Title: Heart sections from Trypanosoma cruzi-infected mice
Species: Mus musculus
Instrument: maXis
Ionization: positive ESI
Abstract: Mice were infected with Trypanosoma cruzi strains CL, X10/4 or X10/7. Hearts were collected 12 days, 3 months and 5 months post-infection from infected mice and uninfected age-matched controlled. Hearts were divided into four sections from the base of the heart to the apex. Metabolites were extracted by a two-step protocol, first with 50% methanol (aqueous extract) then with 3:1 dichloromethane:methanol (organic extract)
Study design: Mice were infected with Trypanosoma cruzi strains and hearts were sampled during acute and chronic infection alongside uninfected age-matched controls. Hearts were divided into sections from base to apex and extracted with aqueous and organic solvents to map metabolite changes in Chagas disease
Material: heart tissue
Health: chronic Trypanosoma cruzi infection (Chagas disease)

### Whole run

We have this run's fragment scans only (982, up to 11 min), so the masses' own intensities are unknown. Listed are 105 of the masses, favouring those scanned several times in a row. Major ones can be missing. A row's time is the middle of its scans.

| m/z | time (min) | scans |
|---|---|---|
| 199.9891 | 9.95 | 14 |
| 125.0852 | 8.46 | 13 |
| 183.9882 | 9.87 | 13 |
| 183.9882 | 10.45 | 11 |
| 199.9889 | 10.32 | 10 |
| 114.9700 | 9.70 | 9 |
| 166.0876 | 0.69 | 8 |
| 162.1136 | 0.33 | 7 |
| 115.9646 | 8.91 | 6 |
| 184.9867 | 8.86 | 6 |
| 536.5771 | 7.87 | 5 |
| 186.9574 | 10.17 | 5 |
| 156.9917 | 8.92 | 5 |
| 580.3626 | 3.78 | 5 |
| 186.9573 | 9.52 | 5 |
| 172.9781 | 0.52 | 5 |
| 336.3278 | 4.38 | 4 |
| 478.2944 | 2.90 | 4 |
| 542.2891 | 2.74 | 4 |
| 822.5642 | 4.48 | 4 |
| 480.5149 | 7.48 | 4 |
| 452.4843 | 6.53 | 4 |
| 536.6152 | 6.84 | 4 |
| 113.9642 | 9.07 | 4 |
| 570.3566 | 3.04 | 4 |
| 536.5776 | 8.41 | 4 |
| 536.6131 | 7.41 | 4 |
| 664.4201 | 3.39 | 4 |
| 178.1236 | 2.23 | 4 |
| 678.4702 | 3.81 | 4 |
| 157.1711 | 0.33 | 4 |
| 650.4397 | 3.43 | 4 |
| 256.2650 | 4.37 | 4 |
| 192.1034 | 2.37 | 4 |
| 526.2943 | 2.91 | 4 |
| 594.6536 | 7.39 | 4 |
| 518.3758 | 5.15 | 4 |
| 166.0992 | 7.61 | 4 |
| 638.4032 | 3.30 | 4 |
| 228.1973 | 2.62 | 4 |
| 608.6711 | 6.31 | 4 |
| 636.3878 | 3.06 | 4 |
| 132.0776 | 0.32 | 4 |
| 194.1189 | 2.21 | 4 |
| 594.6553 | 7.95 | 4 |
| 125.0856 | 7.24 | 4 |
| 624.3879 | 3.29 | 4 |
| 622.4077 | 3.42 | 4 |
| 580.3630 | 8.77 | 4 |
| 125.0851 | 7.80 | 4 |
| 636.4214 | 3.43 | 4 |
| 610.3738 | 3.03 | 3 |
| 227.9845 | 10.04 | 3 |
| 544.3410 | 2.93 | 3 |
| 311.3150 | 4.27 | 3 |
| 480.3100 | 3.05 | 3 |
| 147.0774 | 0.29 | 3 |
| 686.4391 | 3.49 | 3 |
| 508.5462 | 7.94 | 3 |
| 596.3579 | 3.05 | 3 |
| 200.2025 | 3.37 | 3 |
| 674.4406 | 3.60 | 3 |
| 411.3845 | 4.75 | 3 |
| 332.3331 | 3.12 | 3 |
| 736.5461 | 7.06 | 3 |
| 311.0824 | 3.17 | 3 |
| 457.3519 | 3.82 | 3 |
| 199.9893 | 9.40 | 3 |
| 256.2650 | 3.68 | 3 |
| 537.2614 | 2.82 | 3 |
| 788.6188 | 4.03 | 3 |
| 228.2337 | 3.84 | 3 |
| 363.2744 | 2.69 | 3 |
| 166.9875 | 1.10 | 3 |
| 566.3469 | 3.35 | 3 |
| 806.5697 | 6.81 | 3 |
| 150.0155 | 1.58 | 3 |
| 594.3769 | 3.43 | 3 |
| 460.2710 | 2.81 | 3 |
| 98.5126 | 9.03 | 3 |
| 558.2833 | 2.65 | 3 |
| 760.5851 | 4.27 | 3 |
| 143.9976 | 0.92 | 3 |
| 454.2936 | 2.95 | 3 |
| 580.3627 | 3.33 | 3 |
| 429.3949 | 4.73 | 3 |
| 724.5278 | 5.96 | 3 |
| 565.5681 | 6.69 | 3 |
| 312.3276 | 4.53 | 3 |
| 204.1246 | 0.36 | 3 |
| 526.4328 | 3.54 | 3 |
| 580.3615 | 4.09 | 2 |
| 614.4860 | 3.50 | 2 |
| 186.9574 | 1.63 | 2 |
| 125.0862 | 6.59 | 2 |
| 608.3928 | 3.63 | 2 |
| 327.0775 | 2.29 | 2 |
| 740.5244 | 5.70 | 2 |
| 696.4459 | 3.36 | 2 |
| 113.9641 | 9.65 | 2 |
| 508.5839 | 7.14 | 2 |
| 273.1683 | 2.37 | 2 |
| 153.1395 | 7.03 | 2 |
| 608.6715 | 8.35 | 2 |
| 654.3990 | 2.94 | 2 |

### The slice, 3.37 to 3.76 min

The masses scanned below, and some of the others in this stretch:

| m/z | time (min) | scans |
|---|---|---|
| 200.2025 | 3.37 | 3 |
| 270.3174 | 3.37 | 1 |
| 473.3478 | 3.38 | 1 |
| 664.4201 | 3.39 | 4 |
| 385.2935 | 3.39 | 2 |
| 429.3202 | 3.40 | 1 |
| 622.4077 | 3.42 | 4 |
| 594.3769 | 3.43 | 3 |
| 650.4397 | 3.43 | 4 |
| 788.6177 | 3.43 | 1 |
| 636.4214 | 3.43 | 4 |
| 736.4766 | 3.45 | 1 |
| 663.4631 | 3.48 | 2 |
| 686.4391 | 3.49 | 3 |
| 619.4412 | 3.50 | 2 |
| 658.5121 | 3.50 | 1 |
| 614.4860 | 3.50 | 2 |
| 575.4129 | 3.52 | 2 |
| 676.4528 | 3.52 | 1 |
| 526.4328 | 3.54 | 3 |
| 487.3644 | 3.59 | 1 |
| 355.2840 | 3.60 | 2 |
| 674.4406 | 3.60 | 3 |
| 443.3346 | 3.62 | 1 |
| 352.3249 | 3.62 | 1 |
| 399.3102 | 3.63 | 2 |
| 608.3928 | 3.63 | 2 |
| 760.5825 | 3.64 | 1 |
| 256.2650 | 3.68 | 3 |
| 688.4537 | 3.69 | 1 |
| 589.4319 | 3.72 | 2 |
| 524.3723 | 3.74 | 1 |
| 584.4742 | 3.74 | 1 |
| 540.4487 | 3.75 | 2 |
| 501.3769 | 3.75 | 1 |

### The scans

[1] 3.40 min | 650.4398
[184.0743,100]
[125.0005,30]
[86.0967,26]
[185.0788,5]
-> A weak lead: PC 25:1;O, C33H65NO9P, [M]+. Confidence 0.70.

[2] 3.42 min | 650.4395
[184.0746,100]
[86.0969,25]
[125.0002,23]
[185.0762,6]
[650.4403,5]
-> Fragments: 184.0746 C5H15NO4P+, 86.0969 C5H12N+. Probably PC 25:1;O, C33H65NO9P, as [M]+. Confidence 0.70.

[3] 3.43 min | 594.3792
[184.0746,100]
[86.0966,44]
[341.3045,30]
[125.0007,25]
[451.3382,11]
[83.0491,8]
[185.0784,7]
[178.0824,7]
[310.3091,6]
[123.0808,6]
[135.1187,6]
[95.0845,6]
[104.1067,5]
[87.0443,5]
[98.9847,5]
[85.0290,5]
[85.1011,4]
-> Fragment formulas: 341.3045 C21H41O3+, 184.0746 C5H15NO4P+, 86.0966 C5H12N+. A weak lead: PE 24:1;O, C29H56NO9P, [M+H]+. Confidence 0.65.

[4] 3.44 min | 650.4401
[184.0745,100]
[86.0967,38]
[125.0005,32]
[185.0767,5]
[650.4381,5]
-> Fragments: 184.0745 C5H15NO4P+, 86.0967 C5H12N+. Probably PC 25:1;O, C33H65NO9P, as [M]+. Confidence 0.70.

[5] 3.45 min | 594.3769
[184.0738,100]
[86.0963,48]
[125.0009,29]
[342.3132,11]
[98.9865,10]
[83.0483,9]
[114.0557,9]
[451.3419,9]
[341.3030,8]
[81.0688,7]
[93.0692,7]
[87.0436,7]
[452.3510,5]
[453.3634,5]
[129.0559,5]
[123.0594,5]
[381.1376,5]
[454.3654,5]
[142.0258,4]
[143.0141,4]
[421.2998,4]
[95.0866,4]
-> Best ion formula, uncertain: C29H57NO9P+. Confidence 0.61.

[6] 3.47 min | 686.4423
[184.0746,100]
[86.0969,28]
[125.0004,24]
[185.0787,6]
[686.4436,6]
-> Best ion formula, uncertain: C36H65NO9P+. Confidence 0.63. Likely class: Glycerophospholipids.

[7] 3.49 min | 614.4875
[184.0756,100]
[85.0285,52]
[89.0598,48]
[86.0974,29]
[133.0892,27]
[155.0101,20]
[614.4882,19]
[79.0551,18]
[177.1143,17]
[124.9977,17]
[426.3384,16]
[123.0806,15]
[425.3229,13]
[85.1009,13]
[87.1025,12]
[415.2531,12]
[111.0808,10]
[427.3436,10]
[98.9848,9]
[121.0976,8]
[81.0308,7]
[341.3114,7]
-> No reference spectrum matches. No formula scored well. Fragments with one fitting formula: 89.0598 C4H9O2+, 86.0974 C5H12N+, 85.1009 C6H13+, 79.0551 C6H7+.

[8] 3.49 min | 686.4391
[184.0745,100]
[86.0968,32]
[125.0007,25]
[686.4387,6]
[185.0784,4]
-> Best ion formula, uncertain: C36H65NO9P+. Confidence 0.63. Likely class: Glycerophospholipids.

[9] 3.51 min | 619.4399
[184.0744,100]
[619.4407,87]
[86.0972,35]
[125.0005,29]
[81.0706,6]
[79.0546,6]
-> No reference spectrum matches. No formula scored well. Fragments with one fitting formula: 86.0972 C5H12N+, 81.0706 C6H9+, 79.0546 C6H7+.

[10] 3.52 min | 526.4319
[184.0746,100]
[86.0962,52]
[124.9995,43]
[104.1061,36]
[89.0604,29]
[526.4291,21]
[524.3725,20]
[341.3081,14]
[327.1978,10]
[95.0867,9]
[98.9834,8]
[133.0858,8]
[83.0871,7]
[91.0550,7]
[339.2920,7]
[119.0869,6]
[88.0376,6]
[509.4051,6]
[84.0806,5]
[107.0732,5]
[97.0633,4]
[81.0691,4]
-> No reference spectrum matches. No formula scored well. Fragments with one fitting formula: 104.1061 C5H14NO+, 95.0867 C7H11+, 89.0604 C4H9O2+, 86.0962 C5H12N+, 83.0871 C6H11+.

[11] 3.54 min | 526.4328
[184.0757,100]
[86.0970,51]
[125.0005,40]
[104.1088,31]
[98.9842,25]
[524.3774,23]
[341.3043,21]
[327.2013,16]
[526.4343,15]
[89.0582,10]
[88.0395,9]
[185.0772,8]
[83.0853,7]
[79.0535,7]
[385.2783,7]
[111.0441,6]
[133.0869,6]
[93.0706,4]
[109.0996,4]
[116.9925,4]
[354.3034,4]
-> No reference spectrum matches. No formula scored well. Fragments with one fitting formula: 104.1088 C5H14NO+, 88.0395 C3H6NO2+, 86.0970 C5H12N+, 83.0853 C6H11+.

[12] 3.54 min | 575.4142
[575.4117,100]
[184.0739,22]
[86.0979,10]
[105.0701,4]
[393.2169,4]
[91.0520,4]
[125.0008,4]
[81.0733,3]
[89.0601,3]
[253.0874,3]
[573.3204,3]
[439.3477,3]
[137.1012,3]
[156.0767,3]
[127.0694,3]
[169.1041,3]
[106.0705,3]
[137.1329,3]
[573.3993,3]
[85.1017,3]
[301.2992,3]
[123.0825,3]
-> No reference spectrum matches. No formula scored well. Fragments with one fitting formula: 137.1329 C10H17+, 105.0701 C8H9+, 89.0601 C4H9O2+, 86.0979 C5H12N+, 85.1017 C6H13+.

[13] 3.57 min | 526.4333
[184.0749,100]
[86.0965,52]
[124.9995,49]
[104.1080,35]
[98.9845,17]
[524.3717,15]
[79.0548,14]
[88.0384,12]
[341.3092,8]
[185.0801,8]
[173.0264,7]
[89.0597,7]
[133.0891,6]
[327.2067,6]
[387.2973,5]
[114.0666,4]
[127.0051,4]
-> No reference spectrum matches. No formula scored well. Fragments with one fitting formula: 104.1080 C5H14NO+, 89.0597 C4H9O2+, 88.0384 C3H6NO2+, 86.0965 C5H12N+, 79.0548 C6H7+.

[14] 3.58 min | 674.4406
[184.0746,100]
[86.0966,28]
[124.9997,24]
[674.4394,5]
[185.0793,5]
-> Assigned ions: 184.0746 C5H15NO4P+, 86.0966 C5H12N+. Best ion formula, uncertain: C35H65NO9P+. Confidence 0.90. Likely class: Glycerophospholipids.

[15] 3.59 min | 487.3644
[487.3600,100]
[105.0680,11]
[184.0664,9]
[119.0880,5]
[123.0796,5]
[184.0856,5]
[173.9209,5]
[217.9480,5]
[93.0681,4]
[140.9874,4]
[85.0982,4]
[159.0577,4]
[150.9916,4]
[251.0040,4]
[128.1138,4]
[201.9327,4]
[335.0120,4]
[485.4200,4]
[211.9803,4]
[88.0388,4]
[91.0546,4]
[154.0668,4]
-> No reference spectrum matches. No formula scored well. Fragments with one fitting formula: 91.0546 C7H7+, 88.0388 C3H6NO2+.

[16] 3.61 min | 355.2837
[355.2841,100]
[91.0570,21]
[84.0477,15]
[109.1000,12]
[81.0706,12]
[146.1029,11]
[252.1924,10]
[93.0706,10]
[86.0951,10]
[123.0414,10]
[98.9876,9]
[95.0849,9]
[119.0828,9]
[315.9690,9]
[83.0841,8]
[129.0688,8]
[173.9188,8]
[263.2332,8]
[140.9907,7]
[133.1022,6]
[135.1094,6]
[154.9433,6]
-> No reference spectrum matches. No formula scored well. Fragments with one fitting formula: 133.1022 C10H13+, 93.0706 C7H9+, 81.0706 C6H9+.

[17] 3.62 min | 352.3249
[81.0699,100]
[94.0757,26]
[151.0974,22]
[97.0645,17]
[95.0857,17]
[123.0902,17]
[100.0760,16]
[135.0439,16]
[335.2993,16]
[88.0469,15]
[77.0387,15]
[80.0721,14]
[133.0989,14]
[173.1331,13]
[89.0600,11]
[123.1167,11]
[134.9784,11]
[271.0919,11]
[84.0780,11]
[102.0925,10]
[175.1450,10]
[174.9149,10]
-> Ion formula C22H42NO2+; adduct and structure open. A better scan would help confirm this. Confidence 0.91.

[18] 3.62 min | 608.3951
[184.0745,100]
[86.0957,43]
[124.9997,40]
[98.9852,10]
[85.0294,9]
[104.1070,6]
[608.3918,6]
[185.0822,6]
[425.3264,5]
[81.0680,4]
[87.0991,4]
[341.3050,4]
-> Fragments: 184.0745 C5H15NO4P+, 98.9852 H4O4P+, 86.0957 C5H12N+, 85.0294 C4H5O2+. A weak lead: PC 22:1;O, C30H58NO9P, [M+H]+. Confidence 0.62.

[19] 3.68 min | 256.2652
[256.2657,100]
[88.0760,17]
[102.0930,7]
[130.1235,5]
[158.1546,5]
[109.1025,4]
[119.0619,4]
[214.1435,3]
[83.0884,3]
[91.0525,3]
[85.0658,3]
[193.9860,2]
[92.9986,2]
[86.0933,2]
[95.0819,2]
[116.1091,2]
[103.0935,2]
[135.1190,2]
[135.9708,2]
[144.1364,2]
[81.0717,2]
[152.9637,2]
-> Fragments: 158.1546 C9H20NO+, 130.1235 C7H16NO+, 109.1025 C8H13+, 102.0930 C5H12NO+, 88.0760 C4H10NO+, 85.0658 C5H9O+. Likely formula C16H33NO ([M+H]+, ion C16H34NO+). Confidence 0.86. Likely class: Fatty Acyls.

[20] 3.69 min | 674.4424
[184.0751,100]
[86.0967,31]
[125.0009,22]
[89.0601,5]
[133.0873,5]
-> Best ion formula, uncertain: C35H65NO9P+. Confidence 0.90. Likely class: Glycerophospholipids.

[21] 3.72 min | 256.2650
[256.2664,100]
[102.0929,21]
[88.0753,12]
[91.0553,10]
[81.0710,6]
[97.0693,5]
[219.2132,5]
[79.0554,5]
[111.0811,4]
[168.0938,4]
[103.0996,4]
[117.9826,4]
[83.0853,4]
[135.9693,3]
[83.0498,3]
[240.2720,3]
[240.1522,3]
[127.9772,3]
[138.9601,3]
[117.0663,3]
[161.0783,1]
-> Likely formula C16H33NO ([M+H]+, ion C16H34NO+). A better scan would help confirm this. Confidence 0.74.

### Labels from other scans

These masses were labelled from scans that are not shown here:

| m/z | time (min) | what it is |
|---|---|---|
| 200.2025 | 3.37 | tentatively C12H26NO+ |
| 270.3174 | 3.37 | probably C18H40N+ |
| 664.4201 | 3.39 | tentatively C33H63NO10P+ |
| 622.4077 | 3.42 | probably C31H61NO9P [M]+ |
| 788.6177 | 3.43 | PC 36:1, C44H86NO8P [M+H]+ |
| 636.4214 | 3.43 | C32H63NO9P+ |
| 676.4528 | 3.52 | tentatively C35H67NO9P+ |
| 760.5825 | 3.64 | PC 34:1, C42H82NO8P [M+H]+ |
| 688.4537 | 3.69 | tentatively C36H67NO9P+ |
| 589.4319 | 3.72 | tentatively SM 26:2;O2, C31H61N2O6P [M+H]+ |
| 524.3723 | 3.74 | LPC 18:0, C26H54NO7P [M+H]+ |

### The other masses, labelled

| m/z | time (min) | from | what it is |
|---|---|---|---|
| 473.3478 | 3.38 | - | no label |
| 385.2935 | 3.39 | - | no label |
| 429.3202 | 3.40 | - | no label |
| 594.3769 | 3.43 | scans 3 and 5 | tentatively PE 24:1;O, C29H56NO9P [M+H]+ |
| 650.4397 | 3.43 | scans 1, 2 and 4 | likely PC 25:1;O, C33H65NO9P [M]+ |
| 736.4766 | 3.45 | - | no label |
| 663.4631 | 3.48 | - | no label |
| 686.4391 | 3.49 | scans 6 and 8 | tentatively C36H65NO9P+ |
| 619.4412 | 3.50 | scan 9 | no label |
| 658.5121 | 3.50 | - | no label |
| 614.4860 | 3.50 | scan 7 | no label |
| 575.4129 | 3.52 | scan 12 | no label |
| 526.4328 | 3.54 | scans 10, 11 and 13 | no label |
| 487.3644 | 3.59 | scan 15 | no label |
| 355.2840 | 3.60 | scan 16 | no label |
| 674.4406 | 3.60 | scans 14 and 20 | tentatively C35H65NO9P+ |
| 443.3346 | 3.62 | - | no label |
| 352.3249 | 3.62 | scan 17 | probably C22H42NO2+ |
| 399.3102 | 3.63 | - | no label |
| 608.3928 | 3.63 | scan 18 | tentatively PC 22:1;O, C30H58NO9P [M+H]+ |
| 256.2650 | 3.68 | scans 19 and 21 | probably C16H33NO [M+H]+ |
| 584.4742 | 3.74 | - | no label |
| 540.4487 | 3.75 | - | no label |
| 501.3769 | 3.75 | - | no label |